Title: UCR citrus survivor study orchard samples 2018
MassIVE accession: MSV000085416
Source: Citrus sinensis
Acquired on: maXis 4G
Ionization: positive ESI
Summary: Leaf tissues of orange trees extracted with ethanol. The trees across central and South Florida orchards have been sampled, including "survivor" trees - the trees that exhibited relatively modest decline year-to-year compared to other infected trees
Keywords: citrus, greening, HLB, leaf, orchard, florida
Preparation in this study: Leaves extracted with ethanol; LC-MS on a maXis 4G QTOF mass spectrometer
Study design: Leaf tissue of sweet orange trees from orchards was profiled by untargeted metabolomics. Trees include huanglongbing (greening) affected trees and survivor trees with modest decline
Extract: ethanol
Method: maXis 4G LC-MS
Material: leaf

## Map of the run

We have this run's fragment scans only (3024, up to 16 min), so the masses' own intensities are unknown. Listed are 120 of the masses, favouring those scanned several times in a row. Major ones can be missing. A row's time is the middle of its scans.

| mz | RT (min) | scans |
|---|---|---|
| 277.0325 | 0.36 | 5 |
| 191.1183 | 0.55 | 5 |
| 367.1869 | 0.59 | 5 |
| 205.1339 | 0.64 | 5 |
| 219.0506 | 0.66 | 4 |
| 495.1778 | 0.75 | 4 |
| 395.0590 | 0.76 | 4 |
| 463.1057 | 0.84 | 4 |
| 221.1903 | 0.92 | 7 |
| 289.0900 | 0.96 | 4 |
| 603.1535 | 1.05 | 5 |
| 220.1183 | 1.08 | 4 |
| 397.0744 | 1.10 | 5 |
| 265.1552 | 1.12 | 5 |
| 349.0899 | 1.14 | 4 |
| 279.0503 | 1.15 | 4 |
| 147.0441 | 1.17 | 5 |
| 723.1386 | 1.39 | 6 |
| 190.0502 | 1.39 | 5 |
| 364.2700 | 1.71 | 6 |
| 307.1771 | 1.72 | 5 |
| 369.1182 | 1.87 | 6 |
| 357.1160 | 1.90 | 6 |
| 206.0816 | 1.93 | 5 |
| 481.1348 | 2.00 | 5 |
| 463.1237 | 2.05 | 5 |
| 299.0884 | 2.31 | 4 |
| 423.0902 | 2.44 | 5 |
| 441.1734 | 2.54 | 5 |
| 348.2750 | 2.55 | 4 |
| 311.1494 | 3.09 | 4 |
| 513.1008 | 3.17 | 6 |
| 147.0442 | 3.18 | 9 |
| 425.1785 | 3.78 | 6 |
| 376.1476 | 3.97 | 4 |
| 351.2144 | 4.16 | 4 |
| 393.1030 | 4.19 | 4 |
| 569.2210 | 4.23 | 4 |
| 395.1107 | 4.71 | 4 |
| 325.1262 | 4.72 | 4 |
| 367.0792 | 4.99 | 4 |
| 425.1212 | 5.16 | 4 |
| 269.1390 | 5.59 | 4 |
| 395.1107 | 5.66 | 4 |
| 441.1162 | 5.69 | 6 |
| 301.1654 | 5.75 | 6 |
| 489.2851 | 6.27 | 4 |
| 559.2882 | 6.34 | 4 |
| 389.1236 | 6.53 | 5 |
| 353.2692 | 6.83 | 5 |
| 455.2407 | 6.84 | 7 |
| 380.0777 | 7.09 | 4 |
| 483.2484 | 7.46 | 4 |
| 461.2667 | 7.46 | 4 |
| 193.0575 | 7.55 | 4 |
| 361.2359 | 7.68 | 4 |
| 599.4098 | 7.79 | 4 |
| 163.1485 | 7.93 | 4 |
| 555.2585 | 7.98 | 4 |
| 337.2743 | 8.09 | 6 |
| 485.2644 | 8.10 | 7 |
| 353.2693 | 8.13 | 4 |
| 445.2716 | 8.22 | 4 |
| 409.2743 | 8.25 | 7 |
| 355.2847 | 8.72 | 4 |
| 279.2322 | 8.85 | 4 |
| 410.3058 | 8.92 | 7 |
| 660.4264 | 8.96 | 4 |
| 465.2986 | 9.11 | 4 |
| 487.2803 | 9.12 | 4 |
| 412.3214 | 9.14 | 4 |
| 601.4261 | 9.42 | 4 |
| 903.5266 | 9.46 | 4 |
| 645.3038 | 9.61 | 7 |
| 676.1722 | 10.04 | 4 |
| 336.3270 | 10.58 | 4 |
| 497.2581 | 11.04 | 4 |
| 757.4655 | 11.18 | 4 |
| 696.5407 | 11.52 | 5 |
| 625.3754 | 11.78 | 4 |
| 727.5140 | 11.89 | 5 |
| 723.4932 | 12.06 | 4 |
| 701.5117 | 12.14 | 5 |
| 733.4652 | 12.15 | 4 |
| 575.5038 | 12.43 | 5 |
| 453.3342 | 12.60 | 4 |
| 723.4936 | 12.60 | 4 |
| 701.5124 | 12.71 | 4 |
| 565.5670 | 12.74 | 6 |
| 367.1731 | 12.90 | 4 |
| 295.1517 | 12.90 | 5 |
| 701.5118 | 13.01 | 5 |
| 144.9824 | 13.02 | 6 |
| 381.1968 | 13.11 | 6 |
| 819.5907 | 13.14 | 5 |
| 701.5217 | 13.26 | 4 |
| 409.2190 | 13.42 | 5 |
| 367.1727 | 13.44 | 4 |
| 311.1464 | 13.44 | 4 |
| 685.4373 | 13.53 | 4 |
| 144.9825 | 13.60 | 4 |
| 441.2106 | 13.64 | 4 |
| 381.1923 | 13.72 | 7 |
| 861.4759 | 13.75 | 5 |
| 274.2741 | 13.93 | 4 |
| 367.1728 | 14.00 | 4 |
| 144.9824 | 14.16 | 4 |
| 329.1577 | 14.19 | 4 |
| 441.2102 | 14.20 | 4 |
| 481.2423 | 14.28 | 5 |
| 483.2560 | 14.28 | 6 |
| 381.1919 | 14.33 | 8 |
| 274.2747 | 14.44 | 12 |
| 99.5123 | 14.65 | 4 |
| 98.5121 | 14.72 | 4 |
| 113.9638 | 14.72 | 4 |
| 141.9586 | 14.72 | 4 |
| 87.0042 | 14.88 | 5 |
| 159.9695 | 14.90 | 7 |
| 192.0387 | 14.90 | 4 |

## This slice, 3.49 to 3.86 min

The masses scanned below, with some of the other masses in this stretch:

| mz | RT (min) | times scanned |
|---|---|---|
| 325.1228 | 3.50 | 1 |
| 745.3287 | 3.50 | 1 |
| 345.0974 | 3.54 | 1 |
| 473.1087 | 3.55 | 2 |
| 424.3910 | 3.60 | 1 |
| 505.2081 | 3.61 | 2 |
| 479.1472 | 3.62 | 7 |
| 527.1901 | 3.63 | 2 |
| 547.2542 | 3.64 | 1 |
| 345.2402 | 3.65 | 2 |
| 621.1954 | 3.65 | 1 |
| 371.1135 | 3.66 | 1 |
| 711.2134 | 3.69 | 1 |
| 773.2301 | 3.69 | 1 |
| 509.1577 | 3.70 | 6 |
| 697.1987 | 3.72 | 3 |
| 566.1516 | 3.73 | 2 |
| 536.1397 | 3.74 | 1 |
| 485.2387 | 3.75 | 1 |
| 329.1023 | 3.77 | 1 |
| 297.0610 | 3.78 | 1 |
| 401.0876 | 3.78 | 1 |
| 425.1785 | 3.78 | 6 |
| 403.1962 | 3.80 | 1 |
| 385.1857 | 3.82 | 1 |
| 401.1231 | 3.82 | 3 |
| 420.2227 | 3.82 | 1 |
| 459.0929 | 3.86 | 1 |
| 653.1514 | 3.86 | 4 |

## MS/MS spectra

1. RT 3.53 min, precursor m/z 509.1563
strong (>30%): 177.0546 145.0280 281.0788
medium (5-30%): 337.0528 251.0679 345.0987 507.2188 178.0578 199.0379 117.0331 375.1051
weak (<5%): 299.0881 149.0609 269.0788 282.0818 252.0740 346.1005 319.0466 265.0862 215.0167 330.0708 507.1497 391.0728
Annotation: Best ion formula, uncertain: C24H27O12+. What was isolated is the M+2 isotope of that ion.

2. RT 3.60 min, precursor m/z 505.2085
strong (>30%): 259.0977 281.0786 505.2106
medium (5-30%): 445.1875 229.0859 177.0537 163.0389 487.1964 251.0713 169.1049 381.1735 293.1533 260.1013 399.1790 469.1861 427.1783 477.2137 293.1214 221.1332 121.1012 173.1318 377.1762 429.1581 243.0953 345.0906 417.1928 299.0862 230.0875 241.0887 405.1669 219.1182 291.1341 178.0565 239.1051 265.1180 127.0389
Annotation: Best ion formula, uncertain: C26H33O10+. This scan alone may not settle the call.

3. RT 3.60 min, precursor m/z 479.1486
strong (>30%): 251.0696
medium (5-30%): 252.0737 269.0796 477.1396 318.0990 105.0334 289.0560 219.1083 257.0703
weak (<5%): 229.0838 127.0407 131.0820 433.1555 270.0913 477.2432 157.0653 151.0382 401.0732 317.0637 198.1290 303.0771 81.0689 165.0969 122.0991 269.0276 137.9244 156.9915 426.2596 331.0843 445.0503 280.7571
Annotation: Ion formula C28H24NaO6+; adduct and structure open. This scan alone may not settle the call.
Fragment ions: 105.0334: C7H5O+; 229.0838: C12H14NaO3+; 251.0696: C16H11O3+

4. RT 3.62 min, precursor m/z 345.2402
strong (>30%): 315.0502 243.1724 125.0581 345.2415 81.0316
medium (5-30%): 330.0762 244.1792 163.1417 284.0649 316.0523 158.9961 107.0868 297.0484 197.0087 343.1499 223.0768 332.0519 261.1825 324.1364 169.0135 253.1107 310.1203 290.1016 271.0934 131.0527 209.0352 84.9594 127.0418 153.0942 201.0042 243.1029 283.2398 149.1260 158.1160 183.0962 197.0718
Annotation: Best ion formula, uncertain: C20H34NaO3+. This scan alone may not settle the call.

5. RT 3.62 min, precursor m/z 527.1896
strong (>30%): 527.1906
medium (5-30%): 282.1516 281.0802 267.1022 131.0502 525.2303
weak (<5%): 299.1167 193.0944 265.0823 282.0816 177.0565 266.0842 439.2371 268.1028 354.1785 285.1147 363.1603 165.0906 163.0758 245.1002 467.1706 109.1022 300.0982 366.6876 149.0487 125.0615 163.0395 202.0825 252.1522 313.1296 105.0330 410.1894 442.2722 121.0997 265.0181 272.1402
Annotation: Best ion formula, uncertain: C26H32NaO10+. Another ion of the same compound would help confirm this.

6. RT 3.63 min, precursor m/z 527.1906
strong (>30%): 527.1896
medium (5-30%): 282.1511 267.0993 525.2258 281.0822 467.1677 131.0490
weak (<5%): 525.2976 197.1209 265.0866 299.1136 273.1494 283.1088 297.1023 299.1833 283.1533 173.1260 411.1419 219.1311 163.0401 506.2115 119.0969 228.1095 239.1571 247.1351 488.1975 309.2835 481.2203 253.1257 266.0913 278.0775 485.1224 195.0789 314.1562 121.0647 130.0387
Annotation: Best ion formula, uncertain: C26H32NaO10+. Another ion of the same compound would help confirm this.

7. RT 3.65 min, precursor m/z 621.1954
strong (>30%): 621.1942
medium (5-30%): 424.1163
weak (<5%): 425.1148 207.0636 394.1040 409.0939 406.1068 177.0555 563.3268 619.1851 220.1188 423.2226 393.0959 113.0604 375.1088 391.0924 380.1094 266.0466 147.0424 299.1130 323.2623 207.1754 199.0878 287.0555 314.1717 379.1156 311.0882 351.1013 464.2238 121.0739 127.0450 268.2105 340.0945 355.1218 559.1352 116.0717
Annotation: Best ion formula, uncertain: C31H34NaO12+.
Fragment ions: 113.0604: C6H9O2+; 147.0424: C7H8NaO2+; 177.0555: C10H9O3+; 207.0636: C9H12NaO4+; 287.0555: C15H11O6+; 299.1130: C14H19O7+; 311.0882: C16H16NaO5+; 355.1218: C11H24NaO11+; 375.1088: C19H19O8+; 379.1156: C20H20NaO6+; 394.1040: C22H18O7+•; 424.1163: C23H20O8+•; 621.1942: C31H34NaO12+ precursor

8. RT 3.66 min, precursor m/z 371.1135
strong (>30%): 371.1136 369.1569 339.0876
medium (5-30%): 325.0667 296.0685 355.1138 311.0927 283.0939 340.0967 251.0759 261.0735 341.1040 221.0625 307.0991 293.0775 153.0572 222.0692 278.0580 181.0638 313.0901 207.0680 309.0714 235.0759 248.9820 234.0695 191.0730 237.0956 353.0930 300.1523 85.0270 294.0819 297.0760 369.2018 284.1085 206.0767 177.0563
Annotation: Best ion formula, uncertain: C20H19O7+. This scan alone may not settle the call.

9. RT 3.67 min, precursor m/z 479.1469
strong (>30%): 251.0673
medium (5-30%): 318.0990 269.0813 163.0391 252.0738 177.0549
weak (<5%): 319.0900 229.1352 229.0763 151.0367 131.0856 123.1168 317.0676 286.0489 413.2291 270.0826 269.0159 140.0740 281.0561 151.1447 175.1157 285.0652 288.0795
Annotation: Ion formula C28H24NaO6+; adduct and structure open. This scan alone may not settle the call.
Fragment ions: 163.0391: C9H7O3+; 177.0549: C10H9O3+; 251.0673: C14H12NaO3+; 269.0813: C16H13O4+

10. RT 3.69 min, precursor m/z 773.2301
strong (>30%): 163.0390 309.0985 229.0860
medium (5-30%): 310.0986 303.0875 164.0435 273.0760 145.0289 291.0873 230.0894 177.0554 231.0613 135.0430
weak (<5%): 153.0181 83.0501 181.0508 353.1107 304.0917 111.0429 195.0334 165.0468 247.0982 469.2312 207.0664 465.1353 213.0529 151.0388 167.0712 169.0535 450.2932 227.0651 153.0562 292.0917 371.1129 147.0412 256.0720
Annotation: [M+H]+ of C37H40O18; a weak lead is COc1ccc(C2CC(=O)c3c(O)cc(OC4OC(COC5OC(C)C(O)C(O)C5O)C(O)C(OC(=O)C=Cc5ccc(O)c(O)c5)C4O)cc3O2)cc1O or something close to it.
Fragment ions: 83.0501: C5H7O+; 145.0289: C9H5O2+; 153.0181: C7H5O4+; 163.0390: C9H7O3+; 177.0554: C10H9O3+; 229.0860: C14H13O3+; 273.0760: C15H13O5+; 291.0873: C15H15O6+; 310.0986: C22H14O2+•

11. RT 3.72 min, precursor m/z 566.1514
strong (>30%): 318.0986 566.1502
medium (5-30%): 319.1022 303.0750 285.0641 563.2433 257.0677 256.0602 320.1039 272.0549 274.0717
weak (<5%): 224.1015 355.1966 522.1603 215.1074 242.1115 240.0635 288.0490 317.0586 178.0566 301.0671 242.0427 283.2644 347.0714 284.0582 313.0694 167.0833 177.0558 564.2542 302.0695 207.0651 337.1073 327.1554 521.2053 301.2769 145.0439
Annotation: Likely formula C25H27NO14 ([M+H]+, ion C25H28NO14+).

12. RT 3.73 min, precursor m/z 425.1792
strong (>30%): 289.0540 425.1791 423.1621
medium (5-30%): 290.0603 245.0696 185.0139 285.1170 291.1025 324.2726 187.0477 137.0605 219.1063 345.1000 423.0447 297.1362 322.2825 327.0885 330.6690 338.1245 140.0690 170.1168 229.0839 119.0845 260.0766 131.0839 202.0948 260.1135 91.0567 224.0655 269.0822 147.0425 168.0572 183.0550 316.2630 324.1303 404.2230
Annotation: Best ion formula, uncertain: C19H30NaO9+. This scan alone may not settle the call.

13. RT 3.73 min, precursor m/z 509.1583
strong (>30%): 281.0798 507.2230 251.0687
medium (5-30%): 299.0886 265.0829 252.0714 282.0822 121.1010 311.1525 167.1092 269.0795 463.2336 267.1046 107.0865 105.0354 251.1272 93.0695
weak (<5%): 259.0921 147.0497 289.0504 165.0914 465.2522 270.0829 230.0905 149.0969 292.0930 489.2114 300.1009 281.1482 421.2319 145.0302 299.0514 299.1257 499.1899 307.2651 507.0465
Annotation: Fragments with one fitting formula: 121.1010 C9H13+, 93.0695 C7H9+.

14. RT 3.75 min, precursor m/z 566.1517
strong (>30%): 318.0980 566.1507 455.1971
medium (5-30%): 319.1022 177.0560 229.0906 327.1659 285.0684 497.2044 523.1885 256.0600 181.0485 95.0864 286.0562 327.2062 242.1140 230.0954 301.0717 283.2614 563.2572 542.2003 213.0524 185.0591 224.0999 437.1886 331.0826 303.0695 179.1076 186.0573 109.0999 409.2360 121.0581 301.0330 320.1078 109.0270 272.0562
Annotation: Best ion formula, uncertain: C25H28NO14+.

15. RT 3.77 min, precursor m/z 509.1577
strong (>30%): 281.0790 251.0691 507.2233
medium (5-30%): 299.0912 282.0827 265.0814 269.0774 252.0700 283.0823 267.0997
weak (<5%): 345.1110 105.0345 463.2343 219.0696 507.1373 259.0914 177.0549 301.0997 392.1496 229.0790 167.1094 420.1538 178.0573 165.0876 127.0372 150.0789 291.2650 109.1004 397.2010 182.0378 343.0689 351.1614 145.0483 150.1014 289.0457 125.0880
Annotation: Best ion formula, uncertain: C29H26NaO7+. Another ion of the same compound would help confirm this.

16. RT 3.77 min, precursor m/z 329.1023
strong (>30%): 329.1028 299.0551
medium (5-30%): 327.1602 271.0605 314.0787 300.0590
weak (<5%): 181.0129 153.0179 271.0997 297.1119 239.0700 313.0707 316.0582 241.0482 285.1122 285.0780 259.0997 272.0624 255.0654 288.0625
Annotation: Likely formula C18H16O6 ([M+H]+, ion C18H17O6+). Likely class: Flavonoids.
Chance of each structure for C18H16O6 [M+H]+: COc1cc(OC)c2c(=O)cc(-c3ccc(O)cc3)oc2c1OC (in silico), p=0.08; 4'-Hydroxy-5,6,7-trimethoxyflavone, COc1cc2oc(-c3ccc(O)cc3)cc(=O)c2c(OC)c1OC, p=0.04; none of these, p=0.88
Fragment ions: 153.0179: C7H5O4+; 181.0129: C8H5O5+; 239.0700: C15H11O3+; 271.0605: C15H11O5+; 299.0551: C16H11O6+; 313.0707: C17H13O6+; 314.0787: C17H14O6+•; 329.1028: C18H17O6+ precursor

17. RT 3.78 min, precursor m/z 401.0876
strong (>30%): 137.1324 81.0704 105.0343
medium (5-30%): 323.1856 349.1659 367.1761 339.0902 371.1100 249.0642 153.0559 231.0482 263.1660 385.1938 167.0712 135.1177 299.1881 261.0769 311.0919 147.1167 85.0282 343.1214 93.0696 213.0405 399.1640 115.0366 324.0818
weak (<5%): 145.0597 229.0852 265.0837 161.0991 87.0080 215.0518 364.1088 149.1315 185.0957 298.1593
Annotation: Candidate ion formulas, none certain: C18H17ClF3N2O3+ 0.40. Fragments with one fitting formula: 147.1167 C11H15+, 137.1324 C10H17+, 93.0696 C7H9+, 85.0282 C4H5O2+, 81.0704 C6H9+.

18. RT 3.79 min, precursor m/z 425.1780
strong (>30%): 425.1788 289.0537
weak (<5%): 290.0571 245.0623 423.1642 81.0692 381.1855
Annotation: Likely formula C19H30O9 ([M+Na]+, ion C19H30NaO9+).
Chance of each structure for C19H30O9 [M+Na]+: C=CC(C)(CCC=C(C)C)OC1OC(COC(=O)CC(=O)O)C(O)C(O)C1O, p=0.23; CC(C)=CCCC(C)=CCOC1OC(COC(=O)CC(=O)O)C(O)C(O)C1O, p=0.08; none of these, p=0.69
Fragment ions: 245.0623: C8H14NaO7+; 289.0537: C9H14NaO9+; 425.1788: C19H30NaO9+ precursor

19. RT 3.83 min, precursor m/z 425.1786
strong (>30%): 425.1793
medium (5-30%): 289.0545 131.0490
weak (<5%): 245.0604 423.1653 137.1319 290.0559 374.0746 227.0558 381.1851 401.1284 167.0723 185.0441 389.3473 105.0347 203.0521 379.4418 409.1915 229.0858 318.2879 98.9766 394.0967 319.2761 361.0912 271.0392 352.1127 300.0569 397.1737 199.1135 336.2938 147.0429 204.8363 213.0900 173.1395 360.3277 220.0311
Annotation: Likely formula C19H30O9 ([M+Na]+, ion C19H30NaO9+).
Chance of each structure for C19H30O9 [M+Na]+: C=CC(C)(CCC=C(C)C)OC1OC(COC(=O)CC(=O)O)C(O)C(O)C1O, p=0.14; CC(C)=CCCC(C)=CCOC1OC(COC(=O)CC(=O)O)C(O)C(O)C1O, p=0.06; none of these, p=0.80
Fragment ions: 131.0490: C9H7O+; 137.1319: C10H17+; 185.0441: C8H9O5+; 203.0521: C6H12NaO6+; 227.0558: C10H11O6+; 229.0858: C14H13O3+; 289.0545: C11H13O9+; 425.1793: C19H30NaO9+ precursor

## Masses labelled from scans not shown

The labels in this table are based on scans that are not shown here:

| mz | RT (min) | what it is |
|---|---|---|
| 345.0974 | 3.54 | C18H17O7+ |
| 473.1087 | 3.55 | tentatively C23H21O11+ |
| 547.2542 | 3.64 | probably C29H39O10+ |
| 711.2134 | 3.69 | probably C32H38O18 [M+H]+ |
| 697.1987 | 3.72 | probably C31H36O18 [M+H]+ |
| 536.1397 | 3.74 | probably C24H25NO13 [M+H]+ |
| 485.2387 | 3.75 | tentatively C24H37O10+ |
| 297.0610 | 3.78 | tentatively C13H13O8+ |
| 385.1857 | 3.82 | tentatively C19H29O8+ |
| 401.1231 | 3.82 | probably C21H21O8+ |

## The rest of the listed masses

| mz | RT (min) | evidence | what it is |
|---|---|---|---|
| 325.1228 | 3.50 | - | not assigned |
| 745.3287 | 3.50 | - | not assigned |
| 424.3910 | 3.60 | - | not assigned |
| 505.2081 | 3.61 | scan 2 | tentatively C26H33O10+ |
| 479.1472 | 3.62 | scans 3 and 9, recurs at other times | probably C28H24NaO6+ (perhaps background, or a peak's tail) |
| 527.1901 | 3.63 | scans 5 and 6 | tentatively C26H32NaO10+ |
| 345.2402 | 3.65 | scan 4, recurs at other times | tentatively C20H34NaO3+ (perhaps background, or a peak's tail) |
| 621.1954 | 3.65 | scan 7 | tentatively C31H34NaO12+ |
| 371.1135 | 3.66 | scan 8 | tentatively C20H19O7+ |
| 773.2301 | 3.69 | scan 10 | tentatively COc1ccc(C2CC(=O)c3c(O)cc(OC4OC(COC5OC(C)C(O)C(O)C5O)C(O)C(OC(=O)C=Cc5ccc(O)c(O)c5)C4O)cc3O2)cc1O or an isomer, C37H40O18 [M+H]+ |
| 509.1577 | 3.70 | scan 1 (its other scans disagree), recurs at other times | perhaps an isotope peak of C24H27O12+ (perhaps background, or a peak's tail) |
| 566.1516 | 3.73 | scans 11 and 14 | probably C25H27NO14 [M+H]+ |
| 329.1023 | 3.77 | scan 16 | probably C18H16O6 [M+H]+ |
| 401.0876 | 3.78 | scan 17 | not assigned |
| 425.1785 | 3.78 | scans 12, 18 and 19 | probably C19H30O9 [M+Na]+ |
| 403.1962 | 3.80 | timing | probably [M+H]+ of the molecule that gives 425.1785 (C19H30O9) |
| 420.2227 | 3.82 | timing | probably [M+NH4]+ of the molecule that gives 425.1785 (C19H30O9) |
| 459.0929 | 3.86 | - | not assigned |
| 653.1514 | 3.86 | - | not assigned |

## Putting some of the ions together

- At 3.78 min, 3 masses probably come from one molecule, C19H30O9: 425.1785 [M+Na]+, 403.1962 [M+H]+ and 420.2227 [M+NH4]+.